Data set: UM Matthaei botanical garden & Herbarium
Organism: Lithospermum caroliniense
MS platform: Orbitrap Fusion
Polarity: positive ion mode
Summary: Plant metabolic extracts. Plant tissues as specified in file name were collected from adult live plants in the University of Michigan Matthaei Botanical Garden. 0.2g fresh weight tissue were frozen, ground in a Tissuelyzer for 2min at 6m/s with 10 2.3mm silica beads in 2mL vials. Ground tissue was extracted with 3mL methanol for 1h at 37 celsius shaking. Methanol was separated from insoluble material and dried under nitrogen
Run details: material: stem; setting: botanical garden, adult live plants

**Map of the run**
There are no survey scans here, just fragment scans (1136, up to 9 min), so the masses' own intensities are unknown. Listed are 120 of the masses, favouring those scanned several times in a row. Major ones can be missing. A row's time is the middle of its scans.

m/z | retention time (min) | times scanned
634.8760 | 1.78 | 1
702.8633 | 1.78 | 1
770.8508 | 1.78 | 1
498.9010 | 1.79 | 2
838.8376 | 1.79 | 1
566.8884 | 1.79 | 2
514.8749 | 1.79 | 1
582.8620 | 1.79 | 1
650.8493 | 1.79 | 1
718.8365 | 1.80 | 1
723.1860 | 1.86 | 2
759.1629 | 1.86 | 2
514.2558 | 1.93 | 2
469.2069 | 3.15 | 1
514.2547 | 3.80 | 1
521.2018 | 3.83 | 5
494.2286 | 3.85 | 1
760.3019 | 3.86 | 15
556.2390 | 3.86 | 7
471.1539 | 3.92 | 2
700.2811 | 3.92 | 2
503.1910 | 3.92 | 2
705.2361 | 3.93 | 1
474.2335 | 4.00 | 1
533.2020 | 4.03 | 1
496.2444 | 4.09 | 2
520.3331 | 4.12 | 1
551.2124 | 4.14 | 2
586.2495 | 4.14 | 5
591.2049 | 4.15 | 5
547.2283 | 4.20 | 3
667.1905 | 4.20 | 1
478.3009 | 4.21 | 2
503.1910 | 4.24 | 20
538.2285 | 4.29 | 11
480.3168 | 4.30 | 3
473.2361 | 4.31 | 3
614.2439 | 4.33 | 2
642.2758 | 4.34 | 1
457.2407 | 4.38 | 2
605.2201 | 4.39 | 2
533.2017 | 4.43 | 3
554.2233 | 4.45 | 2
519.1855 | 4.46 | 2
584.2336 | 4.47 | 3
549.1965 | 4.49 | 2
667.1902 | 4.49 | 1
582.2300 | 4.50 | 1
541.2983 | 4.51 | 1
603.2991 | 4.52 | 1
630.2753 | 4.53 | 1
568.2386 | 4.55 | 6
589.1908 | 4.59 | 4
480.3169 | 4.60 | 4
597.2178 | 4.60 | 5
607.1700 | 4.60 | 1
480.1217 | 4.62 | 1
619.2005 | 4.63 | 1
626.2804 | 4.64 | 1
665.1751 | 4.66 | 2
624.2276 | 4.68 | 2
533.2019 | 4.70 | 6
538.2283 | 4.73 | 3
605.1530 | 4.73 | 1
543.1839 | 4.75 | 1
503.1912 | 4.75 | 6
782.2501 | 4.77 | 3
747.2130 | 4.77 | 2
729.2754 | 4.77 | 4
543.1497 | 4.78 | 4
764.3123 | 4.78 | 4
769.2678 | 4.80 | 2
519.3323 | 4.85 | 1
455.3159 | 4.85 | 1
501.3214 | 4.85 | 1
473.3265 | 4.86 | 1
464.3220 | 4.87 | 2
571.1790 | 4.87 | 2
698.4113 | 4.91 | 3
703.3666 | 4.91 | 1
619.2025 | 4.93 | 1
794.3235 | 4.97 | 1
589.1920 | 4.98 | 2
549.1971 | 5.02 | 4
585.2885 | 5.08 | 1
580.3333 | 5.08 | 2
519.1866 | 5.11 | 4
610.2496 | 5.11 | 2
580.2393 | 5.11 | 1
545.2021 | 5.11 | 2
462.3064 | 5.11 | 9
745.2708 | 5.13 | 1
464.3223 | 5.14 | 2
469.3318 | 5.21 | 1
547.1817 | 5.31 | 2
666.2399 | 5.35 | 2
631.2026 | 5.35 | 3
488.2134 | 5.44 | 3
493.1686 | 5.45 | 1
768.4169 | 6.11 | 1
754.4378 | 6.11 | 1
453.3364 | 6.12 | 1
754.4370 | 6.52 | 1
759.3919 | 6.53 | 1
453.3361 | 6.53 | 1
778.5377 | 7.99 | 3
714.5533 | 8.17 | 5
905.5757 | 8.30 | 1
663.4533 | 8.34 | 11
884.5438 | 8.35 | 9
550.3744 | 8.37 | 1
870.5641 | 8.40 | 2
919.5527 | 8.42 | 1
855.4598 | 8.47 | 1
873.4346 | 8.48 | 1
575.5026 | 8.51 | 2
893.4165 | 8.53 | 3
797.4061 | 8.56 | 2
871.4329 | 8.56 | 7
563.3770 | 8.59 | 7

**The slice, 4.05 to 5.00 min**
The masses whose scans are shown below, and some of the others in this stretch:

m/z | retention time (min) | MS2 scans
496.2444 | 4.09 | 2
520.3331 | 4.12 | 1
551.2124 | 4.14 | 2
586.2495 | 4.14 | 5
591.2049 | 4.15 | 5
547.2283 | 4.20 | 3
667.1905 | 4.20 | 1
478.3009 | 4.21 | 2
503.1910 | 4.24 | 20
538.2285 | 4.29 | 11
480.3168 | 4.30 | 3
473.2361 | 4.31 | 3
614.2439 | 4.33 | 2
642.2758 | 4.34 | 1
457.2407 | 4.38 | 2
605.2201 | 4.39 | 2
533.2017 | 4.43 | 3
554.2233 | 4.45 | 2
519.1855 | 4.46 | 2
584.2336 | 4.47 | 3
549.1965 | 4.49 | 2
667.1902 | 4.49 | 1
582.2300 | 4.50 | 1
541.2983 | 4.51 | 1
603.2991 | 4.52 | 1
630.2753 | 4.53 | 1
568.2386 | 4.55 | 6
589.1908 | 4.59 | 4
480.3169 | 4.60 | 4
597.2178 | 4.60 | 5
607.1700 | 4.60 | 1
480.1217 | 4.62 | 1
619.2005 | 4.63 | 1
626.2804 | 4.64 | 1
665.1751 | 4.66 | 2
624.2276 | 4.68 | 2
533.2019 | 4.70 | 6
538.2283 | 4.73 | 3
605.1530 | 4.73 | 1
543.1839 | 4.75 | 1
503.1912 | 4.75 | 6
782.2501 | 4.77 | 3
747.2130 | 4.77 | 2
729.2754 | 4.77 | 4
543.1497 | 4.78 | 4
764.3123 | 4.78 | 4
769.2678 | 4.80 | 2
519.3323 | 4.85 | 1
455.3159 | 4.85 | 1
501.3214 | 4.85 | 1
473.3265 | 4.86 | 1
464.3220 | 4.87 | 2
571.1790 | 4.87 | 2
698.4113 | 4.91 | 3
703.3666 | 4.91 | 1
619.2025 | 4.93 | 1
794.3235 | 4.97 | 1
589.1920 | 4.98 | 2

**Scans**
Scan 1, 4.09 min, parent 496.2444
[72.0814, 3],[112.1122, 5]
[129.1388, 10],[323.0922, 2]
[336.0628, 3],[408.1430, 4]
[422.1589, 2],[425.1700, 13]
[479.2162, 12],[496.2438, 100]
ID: Ion C27H34N3O6+, likely [M+H]+ of C27H33N3O6; structure open.
Annotated peaks:
- 496.2438 = precursor
- 479.2162 = C27H31N2O6+ (loss of NH3)
- 425.1700 = C23H25N2O6+ (loss of C4H9N)
- 422.1589 = C24H24NO6+ (loss of C3H10N2)
- 408.1430 = C23H22NO6+ (loss of C4H12N2)
- 336.0628 = C19H12O6+•
- 323.0922 = C19H15O5+
- 129.1388 = C7H17N2+
- 112.1122 = C7H14N+
- 72.0814 = C4H10N+
Ranked candidates for C27H33N3O6 [M+H]+:
- COc1ccc2cc1Oc1cc(cc(OC)c1O)C=CC(=O)NCCCCNCCCNC(=O)C=C2: 0.11
- COc1cc2cc(OC)c1C=CC(=O)NCCCCNCCCNC(=O)C=Cc1ccc(O)c(c1)O2: 0.09
- COc1c2ccc(c1OC)Oc1cc(ccc1O)C=CC(=O)NCCCNCCCCNC(=O)C=C2: 0.08
- not listed: 0.72

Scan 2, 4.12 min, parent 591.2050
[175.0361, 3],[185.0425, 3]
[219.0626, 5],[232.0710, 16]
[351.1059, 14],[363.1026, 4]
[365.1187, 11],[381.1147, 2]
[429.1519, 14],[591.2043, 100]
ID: [M+Na]+ of C27H36O13; a weak lead is Citrusin B, COc1cc(C(O)C(CO)Oc2c(OC)cc(C=CCO)cc2OC)ccc1OC1OC(CO)C(O)C(O)C1O or something close to it.
Annotated peaks:
- 591.2043 = precursor
- 429.1519 = C21H26NaO8+
- 381.1147 = C16H22NaO9+
- 351.1059 = C15H20NaO8+
- 232.0710 = C11H13NaO4+•
- 219.0626 = C10H12NaO4+
- 185.0425 = C6H10NaO5+
- 175.0361 = C8H8NaO3+

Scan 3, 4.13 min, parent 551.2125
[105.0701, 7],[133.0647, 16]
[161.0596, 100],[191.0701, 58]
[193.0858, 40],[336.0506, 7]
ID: Ion C27H35O12+, likely [M+H]+ of C27H34O12; structure open.
Annotated peaks:
- 193.0858 = C11H13O3+
- 191.0701 = C11H11O3+
- 161.0596 = C10H9O2+
- 133.0647 = C9H9O+
- 105.0701 = C8H9+

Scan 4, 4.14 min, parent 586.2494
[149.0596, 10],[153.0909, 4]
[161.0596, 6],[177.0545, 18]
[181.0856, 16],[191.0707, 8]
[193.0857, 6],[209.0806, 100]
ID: Appears at about the same time as scan 2, and the two masses fit one molecule, C27H36O13, as [M+Na]+ there and [M+NH4]+ here. [M+NH4]+ of C27H36O13; a weak lead is Citrusin B, COc1cc(C(O)C(CO)Oc2c(OC)cc(C=CCO)cc2OC)ccc1OC1OC(CO)C(O)C(O)C1O or something close to it.
Annotated peaks:
- 209.0806 = C11H13O4+
- 193.0857 = C11H13O3+
- 191.0707 = C11H11O3+
- 181.0856 = C10H13O3+
- 177.0545 = C10H9O3+
- 161.0596 = C10H9O2+
- 153.0909 = C9H13O2+
- 149.0596 = C9H9O2+
Ranked candidates for C27H36O13 [M+NH4]+:
- Citrusin B, COc1cc(C(O)C(CO)Oc2c(OC)cc(C=CCO)cc2OC)ccc1OC1OC(CO)C(O)C(O)C1O: 0.30
- Guaiacylglycerol beta-sinapyl ether 7-O-glucoside, COc1cc(C(OC2OC(CO)C(O)C(O)C2O)C(CO)Oc2c(OC)cc(C=CCO)cc2OC)ccc1O: 0.11
- COc1cc(C(O)C(CO)Oc2c(OC)cc(C=CCOC3OC(CO)C(O)C(O)C3O)cc2OC)ccc1O: 0.03
- not listed: 0.56

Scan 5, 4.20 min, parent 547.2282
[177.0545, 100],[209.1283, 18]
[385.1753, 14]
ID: Ion C27H35N2O10+, likely [M+H]+ of C27H34N2O10; structure open. Likely class: Cinnamic acids and derivatives.
Annotated peaks:
- 385.1753 = C21H25N2O5+
- 209.1283 = C11H17N2O2+
- 177.0545 = C10H9O3+
Ranked candidates for C27H34N2O10 [M+H]+:
- COc1cc(C=CC(=O)NCCCCNC(=O)c2ccc(O)cc2)ccc1OC1OC(CO)C(O)C(O)C1O (in silico): 0.10
- COc1cc(C=CC(=O)NCCCCNC(=O)c2ccc(OC3OC(CO)C(O)C(O)C3O)cc2)ccc1O (in silico): 0.08
- not listed: 0.82

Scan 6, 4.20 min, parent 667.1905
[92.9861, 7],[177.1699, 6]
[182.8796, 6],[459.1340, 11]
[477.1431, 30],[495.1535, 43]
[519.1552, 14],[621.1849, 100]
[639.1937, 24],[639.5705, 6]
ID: Best ion formula, uncertain: C30H35O17+. Another ion of the same compound would help confirm this.
Annotated peaks:
- 639.1937 = C29H35O16+ (loss of CO)
- 621.1849 = C29H33O15+ (loss of CH2O2)
- 459.1340 = C16H27O15+

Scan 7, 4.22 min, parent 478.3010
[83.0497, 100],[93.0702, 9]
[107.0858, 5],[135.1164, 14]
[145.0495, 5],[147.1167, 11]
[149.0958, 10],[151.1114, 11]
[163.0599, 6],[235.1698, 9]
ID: Ion C23H44NO9+, likely [M+NH4]+ of C23H40O9; structure open. A better scan would help confirm this.
Annotated peaks:
- 235.1698 = C15H23O2+
- 163.0599 = C6H11O5+
- 151.1114 = C10H15O+
- 149.0958 = C10H13O+
- 147.1167 = C11H15+
- 145.0495 = C6H9O4+
- 135.1164 = C10H15+
- 107.0858 = C8H11+
- 93.0702 = C7H9+
- 83.0497 = C5H7O+

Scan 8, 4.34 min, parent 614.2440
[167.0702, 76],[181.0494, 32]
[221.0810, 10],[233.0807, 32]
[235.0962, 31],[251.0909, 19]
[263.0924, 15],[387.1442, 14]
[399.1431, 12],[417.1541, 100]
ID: [M+NH4]+ of C28H36O14; a weak lead is COc1cc(C(=O)C2COC(c3cc(OC)c(OC4OC(CO)C(O)C(O)C4O)c(OC)c3)C2CO)cc(OC)c1O or something close to it.
Annotated peaks:
- 417.1541 = C22H25O8+
- 387.1442 = C21H23O7+
- 263.0924 = C14H15O5+
- 251.0909 = C13H15O5+
- 235.0962 = C13H15O4+
- 233.0807 = C13H13O4+
- 221.0810 = C12H13O4+
- 181.0494 = C9H9O4+
- 167.0702 = C9H11O3+

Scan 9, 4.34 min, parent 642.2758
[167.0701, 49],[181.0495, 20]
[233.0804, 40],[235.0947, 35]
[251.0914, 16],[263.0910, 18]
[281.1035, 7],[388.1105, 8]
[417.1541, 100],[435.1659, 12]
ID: Ion C30H44NO14+, likely [M+NH4]+ of C30H40O14; structure open. A better scan would help confirm this.
Annotated peaks:
- 435.1659 = C22H27O9+
- 417.1541 = C22H25O8+
- 388.1105 = C12H22NO13+
- 281.1035 = C14H17O6+
- 263.0910 = C14H15O5+
- 251.0914 = C13H15O5+
- 233.0804 = C13H13O4+
- 181.0495 = C9H9O4+
- 167.0701 = C9H11O3+

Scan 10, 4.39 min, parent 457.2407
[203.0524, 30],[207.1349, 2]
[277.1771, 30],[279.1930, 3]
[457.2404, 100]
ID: Ion C21H38NaO9+, likely [M+Na]+ of C21H38O9; structure open. Likely class: Prenol lipids.
Annotated peaks:
- 457.2404 = precursor
- 279.1930 = C15H28NaO3+
- 277.1771 = C15H26NaO3+
- 207.1349 = C11H20NaO2+
- 203.0524 = C6H12NaO6+

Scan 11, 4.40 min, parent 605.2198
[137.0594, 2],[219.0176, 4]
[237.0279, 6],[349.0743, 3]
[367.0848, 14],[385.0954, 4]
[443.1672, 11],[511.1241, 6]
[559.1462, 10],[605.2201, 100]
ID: [M+Na]+ of C28H38O13; a weak lead is 5,5'-Dimethoxylariciresinol 4-O-glucoside, COc1cc(CC2COC(c3cc(OC)c(OC4OC(CO)C(O)C(O)C4O)c(OC)c3)C2CO)cc(OC)c1O or something close to it.
Annotated peaks:
- 605.2201 = precursor
- 443.1672 = C22H28NaO8+
- 385.0954 = C11H22NaO13+
- 367.0848 = C11H20NaO12+
- 349.0743 = C11H18NaO11+
- 137.0594 = C8H9O2+
Ranked candidates for C28H38O13 [M+Na]+:
- 5,5'-Dimethoxylariciresinol 4-O-glucoside, COc1cc(CC2COC(c3cc(OC)c(OC4OC(CO)C(O)C(O)C4O)c(OC)c3)C2CO)cc(OC)c1O: 0.14
- Tortoside B (Manglieside E), COc1cc(C2OCC(Cc3cc(OC)c(OC4OC(CO)C(O)C(O)C4O)c(OC)c3)C2CO)cc(OC)c1O: 0.07
- not listed: 0.79

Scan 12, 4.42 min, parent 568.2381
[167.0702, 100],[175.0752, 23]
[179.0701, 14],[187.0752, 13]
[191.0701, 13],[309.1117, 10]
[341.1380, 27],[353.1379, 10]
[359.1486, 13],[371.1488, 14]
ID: [M+NH4]+ of C27H34O12; a weak lead is Scorzonoside, COc1cc(C2Oc3c(OC)cc(C=CCO)cc3C2CO)cc(OC)c1OC1OC(CO)C(O)C(O)C1O or something close to it.
Annotated peaks:
- 371.1488 = C21H23O6+
- 359.1486 = C20H23O6+
- 341.1380 = C20H21O5+
- 309.1117 = C19H17O4+
- 191.0701 = C11H11O3+
- 187.0752 = C12H11O2+
- 179.0701 = C10H11O3+
- 175.0752 = C11H11O2+
- 167.0702 = C9H11O3+
Ranked candidates for C27H34O12 [M+NH4]+:
- Scorzonoside, COc1cc(C2Oc3c(OC)cc(C=CCO)cc3C2CO)cc(OC)c1OC1OC(CO)C(O)C(O)C1O: 0.13
- COc1cc(C2Oc3c(OC)cc(C=CCO)cc3C2COC2OC(CO)C(O)C(O)C2O)cc(OC)c1O: 0.04
- not listed: 0.83

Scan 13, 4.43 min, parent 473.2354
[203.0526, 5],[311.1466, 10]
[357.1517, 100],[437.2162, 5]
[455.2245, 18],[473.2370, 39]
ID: Ion C21H38NaO10+, likely [M+Na]+ of C21H38O10; structure open.
Annotated peaks:
- 473.2370 = precursor
- 455.2245 = C21H36NaO9+ (loss of H2O)
- 357.1517 = C15H26NaO8+
- 311.1466 = C14H24NaO6+
- 203.0526 = C6H12NaO6+

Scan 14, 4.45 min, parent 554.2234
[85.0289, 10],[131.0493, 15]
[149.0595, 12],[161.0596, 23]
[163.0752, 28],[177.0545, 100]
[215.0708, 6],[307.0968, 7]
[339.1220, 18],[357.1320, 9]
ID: Ion C26H36NO12+, likely [M+NH4]+ of C26H32O12; structure open.
Annotated peaks:
- 357.1320 = C20H21O6+
- 215.0708 = C13H11O3+
- 177.0545 = C10H9O3+
- 163.0752 = C10H11O2+
- 161.0596 = C10H9O2+
- 149.0595 = C9H9O2+
- 131.0493 = C9H7O+
- 85.0289 = C4H5O2+

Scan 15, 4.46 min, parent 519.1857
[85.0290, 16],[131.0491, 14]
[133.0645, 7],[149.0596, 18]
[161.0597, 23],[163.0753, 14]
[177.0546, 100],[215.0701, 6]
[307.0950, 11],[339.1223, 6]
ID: Elutes with scan 14, and the two masses fit one molecule, C26H32O12, as [M+NH4]+ there and [M+H-H2O]+ here. That would make the ion C26H31O11+.
Annotated peaks:
- 339.1223 = C20H19O5+
- 215.0701 = C13H11O3+
- 177.0546 = C10H9O3+
- 163.0753 = C10H11O2+
- 161.0597 = C10H9O2+
- 149.0596 = C9H9O2+
- 133.0645 = C9H9O+
- 131.0491 = C9H7O+
- 85.0290 = C4H5O2+

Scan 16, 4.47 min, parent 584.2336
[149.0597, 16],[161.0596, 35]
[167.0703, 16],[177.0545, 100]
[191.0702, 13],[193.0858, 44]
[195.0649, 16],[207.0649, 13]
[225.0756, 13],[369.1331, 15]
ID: Ion C27H38NO13+, likely [M+NH4]+ of C27H34O13; structure open.
Annotated peaks:
- 225.0756 = C11H13O5+
- 207.0649 = C11H11O4+
- 195.0649 = C10H11O4+
- 193.0858 = C11H13O3+
- 191.0702 = C11H11O3+
- 177.0545 = C10H9O3+
- 167.0703 = C9H11O3+
- 161.0596 = C10H9O2+
- 149.0597 = C9H9O2+
Ranked candidates for C27H34O13 [M+NH4]+:
- COc1cc(C=CCO)cc2c1OC(CO)C(c1cc(OC)c(OC3OC(CO)C(O)C(O)C3O)c(OC)c1)O2 (in silico): 0.15
- not listed: 0.85

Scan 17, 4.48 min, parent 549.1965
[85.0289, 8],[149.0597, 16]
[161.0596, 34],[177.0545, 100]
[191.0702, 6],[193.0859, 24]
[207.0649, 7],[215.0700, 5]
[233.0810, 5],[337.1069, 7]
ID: Comes out with scan 16, and the two masses fit one molecule, C27H34O13, as [M+NH4]+ there and [M+H-H2O]+ here. So this ion is probably C27H33O12+.
Annotated peaks:
- 337.1069 = C20H17O5+
- 233.0810 = C13H13O4+
- 215.0700 = C13H11O3+
- 207.0649 = C11H11O4+
- 193.0859 = C11H13O3+
- 191.0702 = C11H11O3+
- 177.0545 = C10H9O3+
- 161.0596 = C10H9O2+
- 149.0597 = C9H9O2+
- 85.0289 = C4H5O2+

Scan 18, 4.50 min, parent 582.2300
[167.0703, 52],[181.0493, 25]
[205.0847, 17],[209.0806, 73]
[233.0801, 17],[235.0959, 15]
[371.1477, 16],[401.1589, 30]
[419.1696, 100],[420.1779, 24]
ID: Precursor loses C6H10O5 to 420.1779. Formula candidates: C26H36N3O12+ 0.15. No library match.

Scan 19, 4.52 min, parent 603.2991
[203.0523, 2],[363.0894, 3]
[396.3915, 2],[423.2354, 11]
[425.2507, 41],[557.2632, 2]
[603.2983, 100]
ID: Ion C27H48NaO13+, likely [M+Na]+ of C27H48O13; structure open.
Annotated peaks:
- 603.2983 = precursor
- 425.2507 = C21H38NaO7+
- 423.2354 = C21H36NaO7+
- 363.0894 = C12H20NaO11+
- 203.0523 = C6H12NaO6+
Ranked candidates for C27H48O13 [M+Na]+:
- C=CC(C)(CCC=C(C)CCC(OC1OC(CO)C(O)C(O)C1O)C(C)(C)O)OC1OC(CO)C(O)C(O)C1O (in silico): 0.13
- C=CC(C)(CCC=C(C)CCC(O)C(C)(C)OC1OC(CO)C(O)C(O)C1O)OC1OC(CO)C(O)C(O)C1O (in silico): 0.05
- not listed: 0.82

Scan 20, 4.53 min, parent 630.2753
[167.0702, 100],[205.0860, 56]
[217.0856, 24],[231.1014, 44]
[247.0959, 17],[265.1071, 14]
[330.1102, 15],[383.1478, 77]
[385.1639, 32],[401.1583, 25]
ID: [M+NH4]+ of C29H40O14; a weak lead is COc1cc(C(OC)C2COC(c3cc(OC)c(O)c(OC)c3)C2COC2OC(CO)C(O)C(O)C2O)cc(OC)c1O or something close to it. Likely class: Lignan glycosides.
Annotated peaks:
- 330.1102 = C18H18O6+•
- 265.1071 = C14H17O5+
- 247.0959 = C14H15O4+
- 231.1014 = C14H15O3+
- 217.0856 = C13H13O3+
- 205.0860 = C12H13O3+
- 167.0702 = C9H11O3+
Ranked candidates for C29H40O14 [M+NH4]+:
- COc1cc(C(OC)C2COC(c3cc(OC)c(O)c(OC)c3)C2COC2OC(CO)C(O)C(O)C2O)cc(OC)c1O: 0.41
- COc1cc(C2OCC(C(OC)c3cc(OC)c(OC4OC(CO)C(O)C(O)C4O)c(OC)c3)C2CO)cc(OC)c1O (in silico): 0.04
- not listed: 0.55

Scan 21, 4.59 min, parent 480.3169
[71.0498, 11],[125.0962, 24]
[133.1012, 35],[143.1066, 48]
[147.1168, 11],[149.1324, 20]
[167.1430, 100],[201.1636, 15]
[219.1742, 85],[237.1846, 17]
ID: Ion C23H46NO9+, likely [M+NH4]+ of C23H42O9; structure open.
Annotated peaks:
- 237.1846 = C15H25O2+
- 219.1742 = C15H23O+
- 201.1636 = C15H21+
- 167.1430 = C11H19O+
- 149.1324 = C11H17+
- 147.1168 = C11H15+
- 143.1066 = C8H15O2+
- 133.1012 = C10H13+
- 125.0962 = C8H13O+
- 71.0498 = C4H7O+

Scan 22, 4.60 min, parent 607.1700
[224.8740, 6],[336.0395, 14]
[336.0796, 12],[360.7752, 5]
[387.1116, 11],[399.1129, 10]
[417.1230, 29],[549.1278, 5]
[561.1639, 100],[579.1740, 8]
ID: Precursor loses CH2O2 to 561.1639. Formula candidates: C34H27N2O9+ 0.21. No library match.

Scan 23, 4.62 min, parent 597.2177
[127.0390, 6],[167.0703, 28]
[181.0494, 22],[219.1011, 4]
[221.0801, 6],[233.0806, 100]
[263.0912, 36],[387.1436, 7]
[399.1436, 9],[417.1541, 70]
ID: [M+H]+ of C28H36O14; a weak lead is COc1cc(C(=O)C2COC(c3cc(OC)c(OC4OC(CO)C(O)C(O)C4O)c(OC)c3)C2CO)cc(OC)c1O or something close to it.
Annotated peaks:
- 417.1541 = C22H25O8+
- 399.1436 = C22H23O7+
- 387.1436 = C21H23O7+
- 263.0912 = C14H15O5+
- 233.0806 = C13H13O4+
- 221.0801 = C12H13O4+
- 219.1011 = C13H15O3+
- 181.0494 = C9H9O4+
- 167.0703 = C9H11O3+
- 127.0390 = C6H7O3+

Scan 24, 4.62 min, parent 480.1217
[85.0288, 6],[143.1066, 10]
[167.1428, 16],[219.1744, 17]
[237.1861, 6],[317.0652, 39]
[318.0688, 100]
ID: Precursor loses C6H10O5 to 318.0688. Small ions: 85.0288 C4H5O2+. No formula scored well. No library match.

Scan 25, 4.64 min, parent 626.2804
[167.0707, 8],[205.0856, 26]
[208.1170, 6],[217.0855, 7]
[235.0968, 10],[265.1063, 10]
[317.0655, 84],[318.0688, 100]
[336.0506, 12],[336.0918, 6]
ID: Best ion formula, uncertain: C30H44NO13+.
Annotated peaks:
- 336.0918 = C12H18NO10+
- 336.0506 = C18H10NO6+
- 317.0655 = C16H13O7+
- 265.1063 = C14H17O5+
- 235.0968 = C13H15O4+
- 217.0855 = C13H13O3+
- 205.0856 = C12H13O3+
- 167.0707 = C9H11O3+
Ranked candidates for C30H40O13 [M+NH4]+:
- COc1cc(C2OCC3(C)C(c4cc(OC)c(OC5OC(CO)C(O)C(O)C5O)c(OC)c4)OCC23C)cc(OC)c1O: 0.11
- not listed: 0.89

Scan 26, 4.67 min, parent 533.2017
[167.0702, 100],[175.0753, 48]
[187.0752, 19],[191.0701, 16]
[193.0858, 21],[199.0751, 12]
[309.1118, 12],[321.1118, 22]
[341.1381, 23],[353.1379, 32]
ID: [M+H-H2O]+ of C27H34O12; a weak lead is COc1cc(C2Oc3c(OC)cc(C=CCO)cc3C2COC2OC(CO)C(O)C(O)C2O)cc(OC)c1O or something close to it.
Annotated peaks:
- 353.1379 = C21H21O5+
- 341.1381 = C20H21O5+
- 321.1118 = C20H17O4+
- 309.1118 = C19H17O4+
- 199.0751 = C13H11O2+
- 193.0858 = C11H13O3+
- 191.0701 = C11H11O3+
- 187.0752 = C12H11O2+
- 175.0753 = C11H11O2+
- 167.0702 = C9H11O3+

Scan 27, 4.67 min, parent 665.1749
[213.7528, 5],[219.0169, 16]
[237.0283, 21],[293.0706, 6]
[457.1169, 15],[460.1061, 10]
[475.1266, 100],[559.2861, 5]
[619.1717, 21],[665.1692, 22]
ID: Precursor loses CH2O2 to 619.1717. Formula candidates: C30H34ClN2O13+ 0.10. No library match.

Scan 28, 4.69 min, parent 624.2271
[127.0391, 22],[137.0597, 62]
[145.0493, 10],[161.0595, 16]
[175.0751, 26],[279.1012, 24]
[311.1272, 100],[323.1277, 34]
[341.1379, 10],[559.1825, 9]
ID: Ion C29H38NO14+, likely [M+NH4]+ of C29H34O14; structure open.
Annotated peaks:
- 559.1825 = C28H31O12+
- 341.1379 = C20H21O5+
- 323.1277 = C20H19O4+
- 311.1272 = C19H19O4+
- 279.1012 = C18H15O3+
- 175.0751 = C11H11O2+
- 161.0595 = C10H9O2+
- 145.0493 = C6H9O4+
- 137.0597 = C8H9O2+
- 127.0391 = C6H7O3+

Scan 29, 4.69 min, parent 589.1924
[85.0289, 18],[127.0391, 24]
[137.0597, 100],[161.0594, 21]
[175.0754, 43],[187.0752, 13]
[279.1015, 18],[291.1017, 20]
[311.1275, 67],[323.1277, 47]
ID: Composition C29H33O13+; not identified further.
Annotated peaks:
- 323.1277 = C20H19O4+
- 311.1275 = C19H19O4+
- 291.1017 = C19H15O3+
- 279.1015 = C18H15O3+
- 187.0752 = C12H11O2+
- 175.0754 = C11H11O2+
- 161.0594 = C10H9O2+
- 137.0597 = C8H9O2+
- 127.0391 = C6H7O3+
- 85.0289 = C4H5O2+

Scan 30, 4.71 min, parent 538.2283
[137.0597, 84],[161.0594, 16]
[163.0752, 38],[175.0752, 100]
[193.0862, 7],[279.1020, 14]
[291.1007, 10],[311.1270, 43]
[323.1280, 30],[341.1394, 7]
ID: [M+NH4]+ of C26H32O11; a weak lead is COc1cc(C2Oc3c(OC)cc(C=CCO)cc3C2COC2OC(CO)C(O)C(O)C2O)ccc1O or something close to it.
Annotated peaks:
- 341.1394 = C20H21O5+
- 311.1270 = C19H19O4+
- 291.1007 = C19H15O3+
- 279.1020 = C18H15O3+
- 193.0862 = C11H13O3+
- 175.0752 = C11H11O2+
- 163.0752 = C10H11O2+
- 161.0594 = C10H9O2+
- 137.0597 = C8H9O2+

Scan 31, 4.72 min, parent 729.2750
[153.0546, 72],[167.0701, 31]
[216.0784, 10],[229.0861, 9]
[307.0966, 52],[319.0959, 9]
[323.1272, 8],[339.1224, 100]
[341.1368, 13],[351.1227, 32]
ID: Composition C37H45O15+; not identified further.
Annotated peaks:
- 351.1227 = C21H19O5+
- 339.1224 = C20H19O5+
- 323.1272 = C20H19O4+
- 319.0959 = C20H15O4+
- 307.0966 = C19H15O4+
- 229.0861 = C14H13O3+
- 216.0784 = C13H12O3+•
- 167.0701 = C9H11O3+
- 153.0546 = C8H9O3+

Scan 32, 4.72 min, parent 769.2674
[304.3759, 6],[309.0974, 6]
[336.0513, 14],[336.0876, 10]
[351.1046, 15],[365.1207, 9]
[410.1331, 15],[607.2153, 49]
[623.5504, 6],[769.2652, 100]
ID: [M+Na]+ of C37H46O16; a weak lead is COc1cc(C2OC(c3cc(OC)c(OC(CO)C(O)c4ccc(OC5OC(CO)C(O)C(O)C5O)c(OC)c4)c(OC)c3)C3COCC23)ccc1O or something close to it. A better scan would help confirm this.
Annotated peaks:
- 769.2652 = precursor
- 607.2153 = C31H36NaO11+
- 410.1331 = C21H23NaO7+•
- 365.1207 = C16H22NaO8+
- 351.1046 = C15H20NaO8+
- 309.0974 = C15H17O7+

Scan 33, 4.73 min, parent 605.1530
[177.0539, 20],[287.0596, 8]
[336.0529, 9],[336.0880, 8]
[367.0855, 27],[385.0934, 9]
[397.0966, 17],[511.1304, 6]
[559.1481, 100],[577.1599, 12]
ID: Precursor loses CO to 577.1599, CH2O2 to 559.1481. No formula scored well. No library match.

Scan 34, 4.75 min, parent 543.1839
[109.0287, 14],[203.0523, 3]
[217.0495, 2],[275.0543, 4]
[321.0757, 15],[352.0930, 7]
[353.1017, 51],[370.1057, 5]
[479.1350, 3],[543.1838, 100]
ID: Comes out with scan 30, and the two masses fit one molecule, C26H32O11, as [M+NH4]+ there and [M+Na]+ here. The ion is then C26H32NaO11+.
Annotated peaks:
- 543.1838 = precursor
- 370.1057 = C20H18O7+•
- 352.0930 = C18H17NaO6+•
- 217.0495 = C12H9O4+
- 203.0523 = C6H12NaO6+
- 109.0287 = C6H5O2+
Ranked candidates for C26H32O11 [M+Na]+:
- Matairesinoside, COc1cc(CC2COC(=O)C2Cc2ccc(OC3OC(CO)C(O)C(O)C3O)c(OC)c2)ccc1O: 0.18
- COc1cc(C2Oc3c(OC)cc(C=CCOC4OC(CO)C(O)C(O)C4O)cc3C2CO)ccc1O: 0.04
- Styraxlignolide d, COc1cc(CC2C(=O)OCC2Cc2ccc(OC3OC(CO)C(O)C(O)C3O)c(OC)c2)ccc1O: 0.03
- not listed: 0.75

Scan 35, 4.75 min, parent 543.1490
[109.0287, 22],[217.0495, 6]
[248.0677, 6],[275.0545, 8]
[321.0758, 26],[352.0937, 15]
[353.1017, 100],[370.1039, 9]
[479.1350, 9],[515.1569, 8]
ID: Composition C27H27O12+; not identified further.
Annotated peaks:
- 515.1569 = C26H27O11+ (loss of CO)
- 479.1350 = C26H23O9+ (loss of CH2O2 + H2O)
- 353.1017 = C20H17O6+
- 352.0937 = C20H16O6+•
- 321.0758 = C19H13O5+
- 275.0545 = C14H11O6+
- 217.0495 = C12H9O4+
- 109.0287 = C6H5O2+

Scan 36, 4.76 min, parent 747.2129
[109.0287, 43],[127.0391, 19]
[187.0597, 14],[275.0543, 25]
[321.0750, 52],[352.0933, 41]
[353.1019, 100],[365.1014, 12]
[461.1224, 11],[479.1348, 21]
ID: Best ion formula, uncertain: C35H39O18+.
Annotated peaks:
- 479.1348 = C26H23O9+
- 461.1224 = C26H21O8+
- 365.1014 = C21H17O6+
- 353.1019 = C20H17O6+
- 352.0933 = C20H16O6+•
- 321.0750 = C19H13O5+
- 275.0543 = C14H11O6+
- 187.0597 = C8H11O5+
- 127.0391 = C6H7O3+
- 109.0287 = C6H5O2+

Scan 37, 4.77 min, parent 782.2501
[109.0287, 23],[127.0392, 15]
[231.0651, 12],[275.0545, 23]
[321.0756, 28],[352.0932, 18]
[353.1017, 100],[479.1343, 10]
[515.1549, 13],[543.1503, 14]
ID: Small ions: 127.0392 C6H7O3+, 109.0287 C6H5O2+. No formula scored well. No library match.

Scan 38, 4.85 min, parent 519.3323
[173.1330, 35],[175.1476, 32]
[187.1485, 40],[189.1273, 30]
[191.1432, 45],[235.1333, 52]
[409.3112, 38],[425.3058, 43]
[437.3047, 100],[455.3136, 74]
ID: [M+H]+ of C30H46O7; a weak lead is CC1(C)CCC2(C(=O)O)CCC3(C)C(=CCC4C5(C)CC(O)C(O)C(C)(C(=O)O)C5CCC43C)C2C1O or something close to it.
Annotated peaks:
- 455.3136 = C29H43O4+ (loss of CH2O2 + H2O)
- 437.3047 = C29H41O3+
- 425.3058 = C28H41O3+ (loss of C2H6O4)
- 409.3112 = C28H41O2+
- 235.1333 = C14H19O3+
- 191.1432 = C13H19O+
- 189.1273 = C13H17O+
- 187.1485 = C14H19+
- 175.1476 = C13H19+
- 173.1330 = C13H17+

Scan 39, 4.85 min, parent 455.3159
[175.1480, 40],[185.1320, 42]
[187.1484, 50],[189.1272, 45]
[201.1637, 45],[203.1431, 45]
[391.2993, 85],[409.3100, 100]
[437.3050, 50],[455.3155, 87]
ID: Composition C29H43O4+; not identified further.
Annotated peaks:
- 455.3155 = precursor
- 437.3050 = C29H41O3+ (loss of H2O)
- 409.3100 = C28H41O2+ (loss of CH2O2)
- 391.2993 = C28H39O+ (loss of CH2O2 + H2O)
- 203.1431 = C14H19O+
- 201.1637 = C15H21+
- 189.1272 = C13H17O+
- 187.1484 = C14H19+
- 185.1320 = C14H17+
- 175.1480 = C13H19+

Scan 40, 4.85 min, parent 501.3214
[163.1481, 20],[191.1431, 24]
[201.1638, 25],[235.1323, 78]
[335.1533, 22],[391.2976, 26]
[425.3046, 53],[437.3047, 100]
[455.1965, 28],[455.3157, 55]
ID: Elutes with scan 38, and together they fit one molecule, C30H46O7, as [M+H]+ there and [M+H-H2O]+ here. That would make the ion C30H45O6+.
Annotated peaks:
- 455.3157 = C29H43O4+ (loss of CH2O2)
- 437.3047 = C29H41O3+ (loss of CH2O2 + H2O)
- 425.3046 = C28H41O3+ (loss of C2H4O3)
- 235.1323 = C14H19O3+
- 201.1638 = C15H21+
- 191.1431 = C13H19O+
- 163.1481 = C12H19+

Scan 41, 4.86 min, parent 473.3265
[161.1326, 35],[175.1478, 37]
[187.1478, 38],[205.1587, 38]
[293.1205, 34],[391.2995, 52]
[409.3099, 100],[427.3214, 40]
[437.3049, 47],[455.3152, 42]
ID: Composition C29H45O5+; not identified further.
Annotated peaks:
- 455.3152 = C29H43O4+ (loss of H2O)
- 437.3049 = C29H41O3+ (loss of 2 H2O)
- 427.3214 = C28H43O3+ (loss of CH2O2)
- 409.3099 = C28H41O2+ (loss of CH2O2 + H2O)
- 391.2995 = C28H39O+
- 205.1587 = C14H21O+
- 187.1478 = C14H19+
- 175.1478 = C13H19+
- 161.1326 = C12H17+

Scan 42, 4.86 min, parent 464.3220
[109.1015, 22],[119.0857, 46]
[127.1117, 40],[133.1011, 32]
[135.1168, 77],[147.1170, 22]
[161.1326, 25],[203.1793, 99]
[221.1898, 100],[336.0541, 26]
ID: Ion C23H46NO8+, likely [M+NH4]+ of C23H42O8; structure open.
Annotated peaks:
- 221.1898 = C15H25O+
- 203.1793 = C15H23+
- 161.1326 = C12H17+
- 147.1170 = C11H15+
- 135.1168 = C10H15+
- 133.1011 = C10H13+
- 127.1117 = C8H15O+
- 119.0857 = C9H11+
- 109.1015 = C8H13+

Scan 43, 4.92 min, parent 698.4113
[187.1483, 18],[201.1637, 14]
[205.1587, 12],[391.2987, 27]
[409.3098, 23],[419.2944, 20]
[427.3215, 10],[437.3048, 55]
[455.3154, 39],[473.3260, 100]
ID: Ion C36H60NO12+, likely [M+NH4]+ of C36H56O12; structure open. Likely class: Prenol lipids.
Annotated peaks:
- 473.3260 = C29H45O5+
- 455.3154 = C29H43O4+
- 427.3215 = C28H43O3+
- 409.3098 = C28H41O2+
- 205.1587 = C14H21O+
- 201.1637 = C15H21+
- 187.1483 = C14H19+
Ranked candidates for C36H56O12 [M+NH4]+:
- Suavissimoside R1, CC1CCC2(C(=O)OC3OC(CO)C(O)C(O)C3O)CCC3(C)C(=CCC4C5(C)CC(O)C(O)C(C)(C(=O)O)C5CCC43C)C2C1(C)O: 0.09
- CC1(C)CCC2(C(=O)OC3OC(CO)C(O)C(O)C3O)CCC3(C)C(=CCC4C5(C)CC(O)C(O)C(C)(OC=O)C5CCC43C)C2C1O: 0.04
- not listed: 0.87

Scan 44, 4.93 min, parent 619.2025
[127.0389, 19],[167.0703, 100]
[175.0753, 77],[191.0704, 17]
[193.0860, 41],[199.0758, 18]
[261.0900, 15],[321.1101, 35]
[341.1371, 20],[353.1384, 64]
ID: Composition C30H35O14+; not identified further.
Annotated peaks:
- 353.1384 = C21H21O5+
- 341.1371 = C20H21O5+
- 261.0900 = C18H13O2+
- 199.0758 = C13H11O2+
- 193.0860 = C11H13O3+
- 191.0704 = C11H11O3+
- 175.0753 = C11H11O2+
- 167.0703 = C9H11O3+
- 127.0389 = C6H7O3+

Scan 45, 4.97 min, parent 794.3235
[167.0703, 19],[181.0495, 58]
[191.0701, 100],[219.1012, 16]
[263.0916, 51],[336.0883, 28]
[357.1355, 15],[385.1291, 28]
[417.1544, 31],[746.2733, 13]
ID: Composition C38H52NO17+; not identified further.
Annotated peaks:
- 417.1544 = C22H25O8+
- 385.1291 = C21H21O7+
- 357.1355 = C23H19NO3+•
- 336.0883 = C19H14NO5+
- 263.0916 = C14H15O5+
- 219.1012 = C13H15O3+
- 191.0701 = C11H11O3+
- 181.0495 = C9H9O4+
- 167.0703 = C9H11O3+

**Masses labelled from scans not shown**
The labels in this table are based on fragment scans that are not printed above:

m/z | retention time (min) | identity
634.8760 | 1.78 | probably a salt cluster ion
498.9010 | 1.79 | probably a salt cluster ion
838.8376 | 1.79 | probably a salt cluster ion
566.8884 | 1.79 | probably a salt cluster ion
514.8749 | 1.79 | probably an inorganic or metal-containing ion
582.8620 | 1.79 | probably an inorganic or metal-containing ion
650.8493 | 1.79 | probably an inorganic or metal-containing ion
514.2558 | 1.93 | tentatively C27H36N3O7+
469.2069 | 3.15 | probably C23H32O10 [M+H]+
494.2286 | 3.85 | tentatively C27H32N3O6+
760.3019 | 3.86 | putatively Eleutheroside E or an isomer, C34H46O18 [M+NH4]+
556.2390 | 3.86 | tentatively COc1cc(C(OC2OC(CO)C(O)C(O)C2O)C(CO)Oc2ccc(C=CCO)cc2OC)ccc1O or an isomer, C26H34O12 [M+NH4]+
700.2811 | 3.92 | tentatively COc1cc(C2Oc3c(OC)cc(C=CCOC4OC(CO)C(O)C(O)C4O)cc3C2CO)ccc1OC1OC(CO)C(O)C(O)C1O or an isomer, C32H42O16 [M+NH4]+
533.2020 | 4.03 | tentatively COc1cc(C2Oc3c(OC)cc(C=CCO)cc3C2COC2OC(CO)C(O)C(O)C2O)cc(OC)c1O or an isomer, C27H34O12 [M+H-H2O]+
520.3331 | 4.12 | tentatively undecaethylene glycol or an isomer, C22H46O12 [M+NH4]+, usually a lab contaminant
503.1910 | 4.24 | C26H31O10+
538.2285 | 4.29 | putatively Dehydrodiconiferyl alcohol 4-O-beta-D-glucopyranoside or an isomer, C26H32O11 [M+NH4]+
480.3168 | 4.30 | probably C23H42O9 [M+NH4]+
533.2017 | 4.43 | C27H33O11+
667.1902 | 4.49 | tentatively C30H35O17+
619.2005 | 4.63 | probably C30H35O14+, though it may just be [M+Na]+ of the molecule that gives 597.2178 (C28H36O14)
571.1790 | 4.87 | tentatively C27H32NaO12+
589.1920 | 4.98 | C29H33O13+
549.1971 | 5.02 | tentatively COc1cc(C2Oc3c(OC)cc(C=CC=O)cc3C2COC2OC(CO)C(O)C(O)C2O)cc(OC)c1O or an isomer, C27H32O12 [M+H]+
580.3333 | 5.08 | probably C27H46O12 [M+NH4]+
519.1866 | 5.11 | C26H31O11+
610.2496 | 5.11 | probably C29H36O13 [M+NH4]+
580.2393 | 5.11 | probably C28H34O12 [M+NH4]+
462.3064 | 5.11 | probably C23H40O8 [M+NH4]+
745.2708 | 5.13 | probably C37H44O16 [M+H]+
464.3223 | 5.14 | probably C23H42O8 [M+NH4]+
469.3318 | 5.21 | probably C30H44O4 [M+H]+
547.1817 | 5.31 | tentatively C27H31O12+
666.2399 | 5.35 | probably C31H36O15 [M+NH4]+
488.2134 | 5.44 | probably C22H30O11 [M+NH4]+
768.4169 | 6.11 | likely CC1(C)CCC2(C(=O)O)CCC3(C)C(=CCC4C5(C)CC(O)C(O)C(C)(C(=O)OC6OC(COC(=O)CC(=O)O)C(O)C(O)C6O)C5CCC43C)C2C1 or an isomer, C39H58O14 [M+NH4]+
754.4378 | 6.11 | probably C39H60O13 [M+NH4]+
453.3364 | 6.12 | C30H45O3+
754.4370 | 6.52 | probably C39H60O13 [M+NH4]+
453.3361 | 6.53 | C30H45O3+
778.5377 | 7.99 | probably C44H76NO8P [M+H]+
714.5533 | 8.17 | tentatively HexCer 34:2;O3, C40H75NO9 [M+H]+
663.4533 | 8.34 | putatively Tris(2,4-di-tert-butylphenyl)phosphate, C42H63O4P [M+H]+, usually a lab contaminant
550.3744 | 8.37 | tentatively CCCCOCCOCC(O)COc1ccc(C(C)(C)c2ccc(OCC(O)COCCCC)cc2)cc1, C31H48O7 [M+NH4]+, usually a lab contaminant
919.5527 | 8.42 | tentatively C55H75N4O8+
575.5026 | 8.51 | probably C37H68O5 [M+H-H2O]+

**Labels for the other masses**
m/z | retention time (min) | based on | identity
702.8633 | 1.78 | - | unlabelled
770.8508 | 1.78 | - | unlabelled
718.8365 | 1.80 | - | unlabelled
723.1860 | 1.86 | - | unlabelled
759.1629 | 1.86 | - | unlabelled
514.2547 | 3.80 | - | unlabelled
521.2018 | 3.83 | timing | probably [M+H-H2O]+ of the molecule that gives 556.2390 (C26H34O12)
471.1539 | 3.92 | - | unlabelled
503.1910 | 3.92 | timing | probably [M+H-2H2O]+ of the molecule that gives 556.2390 (C26H34O12)
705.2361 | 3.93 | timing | probably [M+Na]+ of the molecule that gives 700.2811 (C32H42O16)
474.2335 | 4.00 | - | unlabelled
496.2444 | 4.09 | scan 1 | probably C27H33N3O6 [M+H]+
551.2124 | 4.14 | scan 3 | probably C27H34O12 [M+H]+
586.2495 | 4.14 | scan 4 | tentatively Citrusin B or an isomer, C27H36O13 [M+NH4]+
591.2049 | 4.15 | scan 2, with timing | probably [M+Na]+ of the molecule that gives 586.2495 (tentatively Citrusin B or an isomer)
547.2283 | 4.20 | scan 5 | probably C27H34N2O10 [M+H]+
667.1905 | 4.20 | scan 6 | tentatively C30H35O17+
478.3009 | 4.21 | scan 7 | probably C23H40O9 [M+NH4]+
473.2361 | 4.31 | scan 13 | probably C21H38O10 [M+Na]+
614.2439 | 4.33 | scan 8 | tentatively COc1cc(C(=O)C2COC(c3cc(OC)c(OC4OC(CO)C(O)C(O)C4O)c(OC)c3)C2CO)cc(OC)c1O or an isomer, C28H36O14 [M+NH4]+
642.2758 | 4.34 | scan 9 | probably C30H40O14 [M+NH4]+
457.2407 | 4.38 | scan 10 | probably C21H38O9 [M+Na]+
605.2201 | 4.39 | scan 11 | tentatively 5,5'-Dimethoxylariciresinol 4-O-glucoside or an isomer, C28H38O13 [M+Na]+
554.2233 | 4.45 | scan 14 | probably C26H32O12 [M+NH4]+
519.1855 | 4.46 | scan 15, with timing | probably [M+H-H2O]+ of the molecule that gives 554.2233 (C26H32O12)
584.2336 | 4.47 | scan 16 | probably C27H34O13 [M+NH4]+
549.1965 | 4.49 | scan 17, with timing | probably [M+H-H2O]+ of the molecule that gives 584.2336 (C27H34O13)
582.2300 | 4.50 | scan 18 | unlabelled
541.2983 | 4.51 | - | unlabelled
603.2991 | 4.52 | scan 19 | probably C27H48O13 [M+Na]+
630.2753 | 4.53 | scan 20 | tentatively COc1cc(C(OC)C2COC(c3cc(OC)c(O)c(OC)c3)C2COC2OC(CO)C(O)C(O)C2O)cc(OC)c1O or an isomer, C29H40O14 [M+NH4]+
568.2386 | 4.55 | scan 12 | tentatively Scorzonoside or an isomer, C27H34O12 [M+NH4]+
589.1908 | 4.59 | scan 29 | C29H33O13+
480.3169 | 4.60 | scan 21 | probably C23H42O9 [M+NH4]+
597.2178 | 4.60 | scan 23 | tentatively COc1cc(C(=O)C2COC(c3cc(OC)c(OC4OC(CO)C(O)C(O)C4O)c(OC)c3)C2CO)cc(OC)c1O or an isomer, C28H36O14 [M+H]+
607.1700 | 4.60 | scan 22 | unlabelled
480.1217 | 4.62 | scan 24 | unlabelled
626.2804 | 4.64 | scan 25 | tentatively C30H44NO13+
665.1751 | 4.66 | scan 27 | unlabelled
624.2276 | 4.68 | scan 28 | probably C29H34O14 [M+NH4]+
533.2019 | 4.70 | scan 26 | tentatively COc1cc(C2Oc3c(OC)cc(C=CCO)cc3C2COC2OC(CO)C(O)C(O)C2O)cc(OC)c1O or an isomer, C27H34O12 [M+H-H2O]+
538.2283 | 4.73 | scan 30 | tentatively COc1cc(C2Oc3c(OC)cc(C=CCO)cc3C2COC2OC(CO)C(O)C(O)C2O)ccc1O or an isomer, C26H32O11 [M+NH4]+
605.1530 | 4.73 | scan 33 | unlabelled
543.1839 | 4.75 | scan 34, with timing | probably [M+Na]+ of the molecule that gives 538.2283 (C26H32O11)
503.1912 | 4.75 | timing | probably [M+H-H2O]+ of the molecule that gives 538.2283 (C26H32O11)
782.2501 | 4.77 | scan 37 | unlabelled
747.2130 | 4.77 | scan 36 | tentatively C35H39O18+
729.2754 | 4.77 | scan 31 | C37H45O15+
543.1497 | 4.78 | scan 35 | C27H27O12+
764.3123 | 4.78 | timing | probably [M+NH4]+ of the molecule that gives 769.2678 (C37H46O16)
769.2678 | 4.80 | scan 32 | tentatively COc1cc(C2OC(c3cc(OC)c(OC(CO)C(O)c4ccc(OC5OC(CO)C(O)C(O)C5O)c(OC)c4)c(OC)c3)C3COCC23)ccc1O or an isomer, C37H46O16 [M+Na]+
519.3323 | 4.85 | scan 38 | tentatively CC1(C)CCC2(C(=O)O)CCC3(C)C(=CCC4C5(C)CC(O)C(O)C(C)(C(=O)O)C5CCC43C)C2C1O or an isomer, C30H46O7 [M+H]+
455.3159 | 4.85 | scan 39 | C29H43O4+
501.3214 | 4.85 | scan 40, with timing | probably [M+H-H2O]+ of the molecule that gives 519.3323 (C30H46O7)
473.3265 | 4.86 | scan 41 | C29H45O5+
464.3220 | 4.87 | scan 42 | probably C23H42O8 [M+NH4]+
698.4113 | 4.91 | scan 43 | probably C36H56O12 [M+NH4]+
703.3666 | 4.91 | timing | probably [M+Na]+ of the molecule that gives 698.4113 (C36H56O12)
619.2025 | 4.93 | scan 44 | C30H35O14+
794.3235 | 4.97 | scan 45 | C38H52NO17+
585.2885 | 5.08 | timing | probably [M+Na]+ of the molecule that gives 580.3333 (C27H46O12)
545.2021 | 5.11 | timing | probably [M+H-H2O]+ of the molecule that gives 580.2393 (C28H34O12)
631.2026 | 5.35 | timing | probably [M+H-H2O]+ of the molecule that gives 666.2399 (C31H36O15)
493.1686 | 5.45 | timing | probably [M+Na]+ of the molecule that gives 488.2134 (C22H30O11)
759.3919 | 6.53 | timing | probably [M+Na]+ of the molecule that gives 754.4370 (C39H60O13)
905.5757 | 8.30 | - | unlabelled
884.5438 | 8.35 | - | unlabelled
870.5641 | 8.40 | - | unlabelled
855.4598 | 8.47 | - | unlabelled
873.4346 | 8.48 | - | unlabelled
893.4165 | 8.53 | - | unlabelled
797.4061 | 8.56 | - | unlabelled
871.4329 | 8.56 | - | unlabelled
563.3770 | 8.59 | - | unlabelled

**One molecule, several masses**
- At 3.86 min, 3 masses probably come from one molecule, tentatively COc1cc(C(OC2OC(CO)C(O)C(O)C2O)C(CO)Oc2ccc(C=CCO)cc2OC)ccc1O or an isomer (C26H34O12): 556.2390 [M+NH4]+, 521.2018 [M+H-H2O]+ and 503.1910 [M+H-2H2O]+.
- At 3.92 min, 2 masses probably come from one molecule, tentatively COc1cc(C2Oc3c(OC)cc(C=CCOC4OC(CO)C(O)C(O)C4O)cc3C2CO)ccc1OC1OC(CO)C(O)C(O)C1O or an isomer (C32H42O16): 700.2811 [M+NH4]+ and 705.2361 [M+Na]+.
- At 4.14 min, 2 masses probably come from one molecule, tentatively Citrusin B or an isomer (C27H36O13): 586.2495 [M+NH4]+ and 591.2049 [M+Na]+.
- At 4.45 min, 2 masses probably come from one molecule, C26H32O12: 554.2233 [M+NH4]+ and 519.1855 [M+H-H2O]+.
- At 4.47 min, 2 masses probably come from one molecule, C27H34O13: 584.2336 [M+NH4]+ and 549.1965 [M+H-H2O]+.
- At 4.73 min, 3 masses probably come from one molecule, tentatively COc1cc(C2Oc3c(OC)cc(C=CCO)cc3C2COC2OC(CO)C(O)C(O)C2O)ccc1O or an isomer (C26H32O11): 538.2283 [M+NH4]+, 543.1839 [M+Na]+ and 503.1912 [M+H-H2O]+.
- At 4.80 min, 2 masses probably come from one molecule, tentatively COc1cc(C2OC(c3cc(OC)c(OC(CO)C(O)c4ccc(OC5OC(CO)C(O)C(O)C5O)c(OC)c4)c(OC)c3)C3COCC23)ccc1O or an isomer (C37H46O16): 769.2678 [M+Na]+ and 764.3123 [M+NH4]+.
- At 4.85 min, 2 masses probably come from one molecule, tentatively CC1(C)CCC2(C(=O)O)CCC3(C)C(=CCC4C5(C)CC(O)C(O)C(C)(C(=O)O)C5CCC43C)C2C1O or an isomer (C30H46O7): 519.3323 [M+H]+ and 501.3214 [M+H-H2O]+.
- At 4.91 min, 2 masses probably come from one molecule, C36H56O12: 698.4113 [M+NH4]+ and 703.3666 [M+Na]+.
- At 5.08 min, 2 masses probably come from one molecule, C27H46O12: 580.3333 [M+NH4]+ and 585.2885 [M+Na]+.
- At 5.11 min, 2 masses probably come from one molecule, C28H34O12: 580.2393 [M+NH4]+ and 545.2021 [M+H-H2O]+.
- At 5.35 min, 2 masses probably come from one molecule, C31H36O15: 666.2399 [M+NH4]+ and 631.2026 [M+H-H2O]+.
- At 5.44 min, 2 masses probably come from one molecule, C22H30O11: 488.2134 [M+NH4]+ and 493.1686 [M+Na]+.
- At 6.52 min, 2 masses probably come from one molecule, C39H60O13: 754.4370 [M+NH4]+ and 759.3919 [M+Na]+.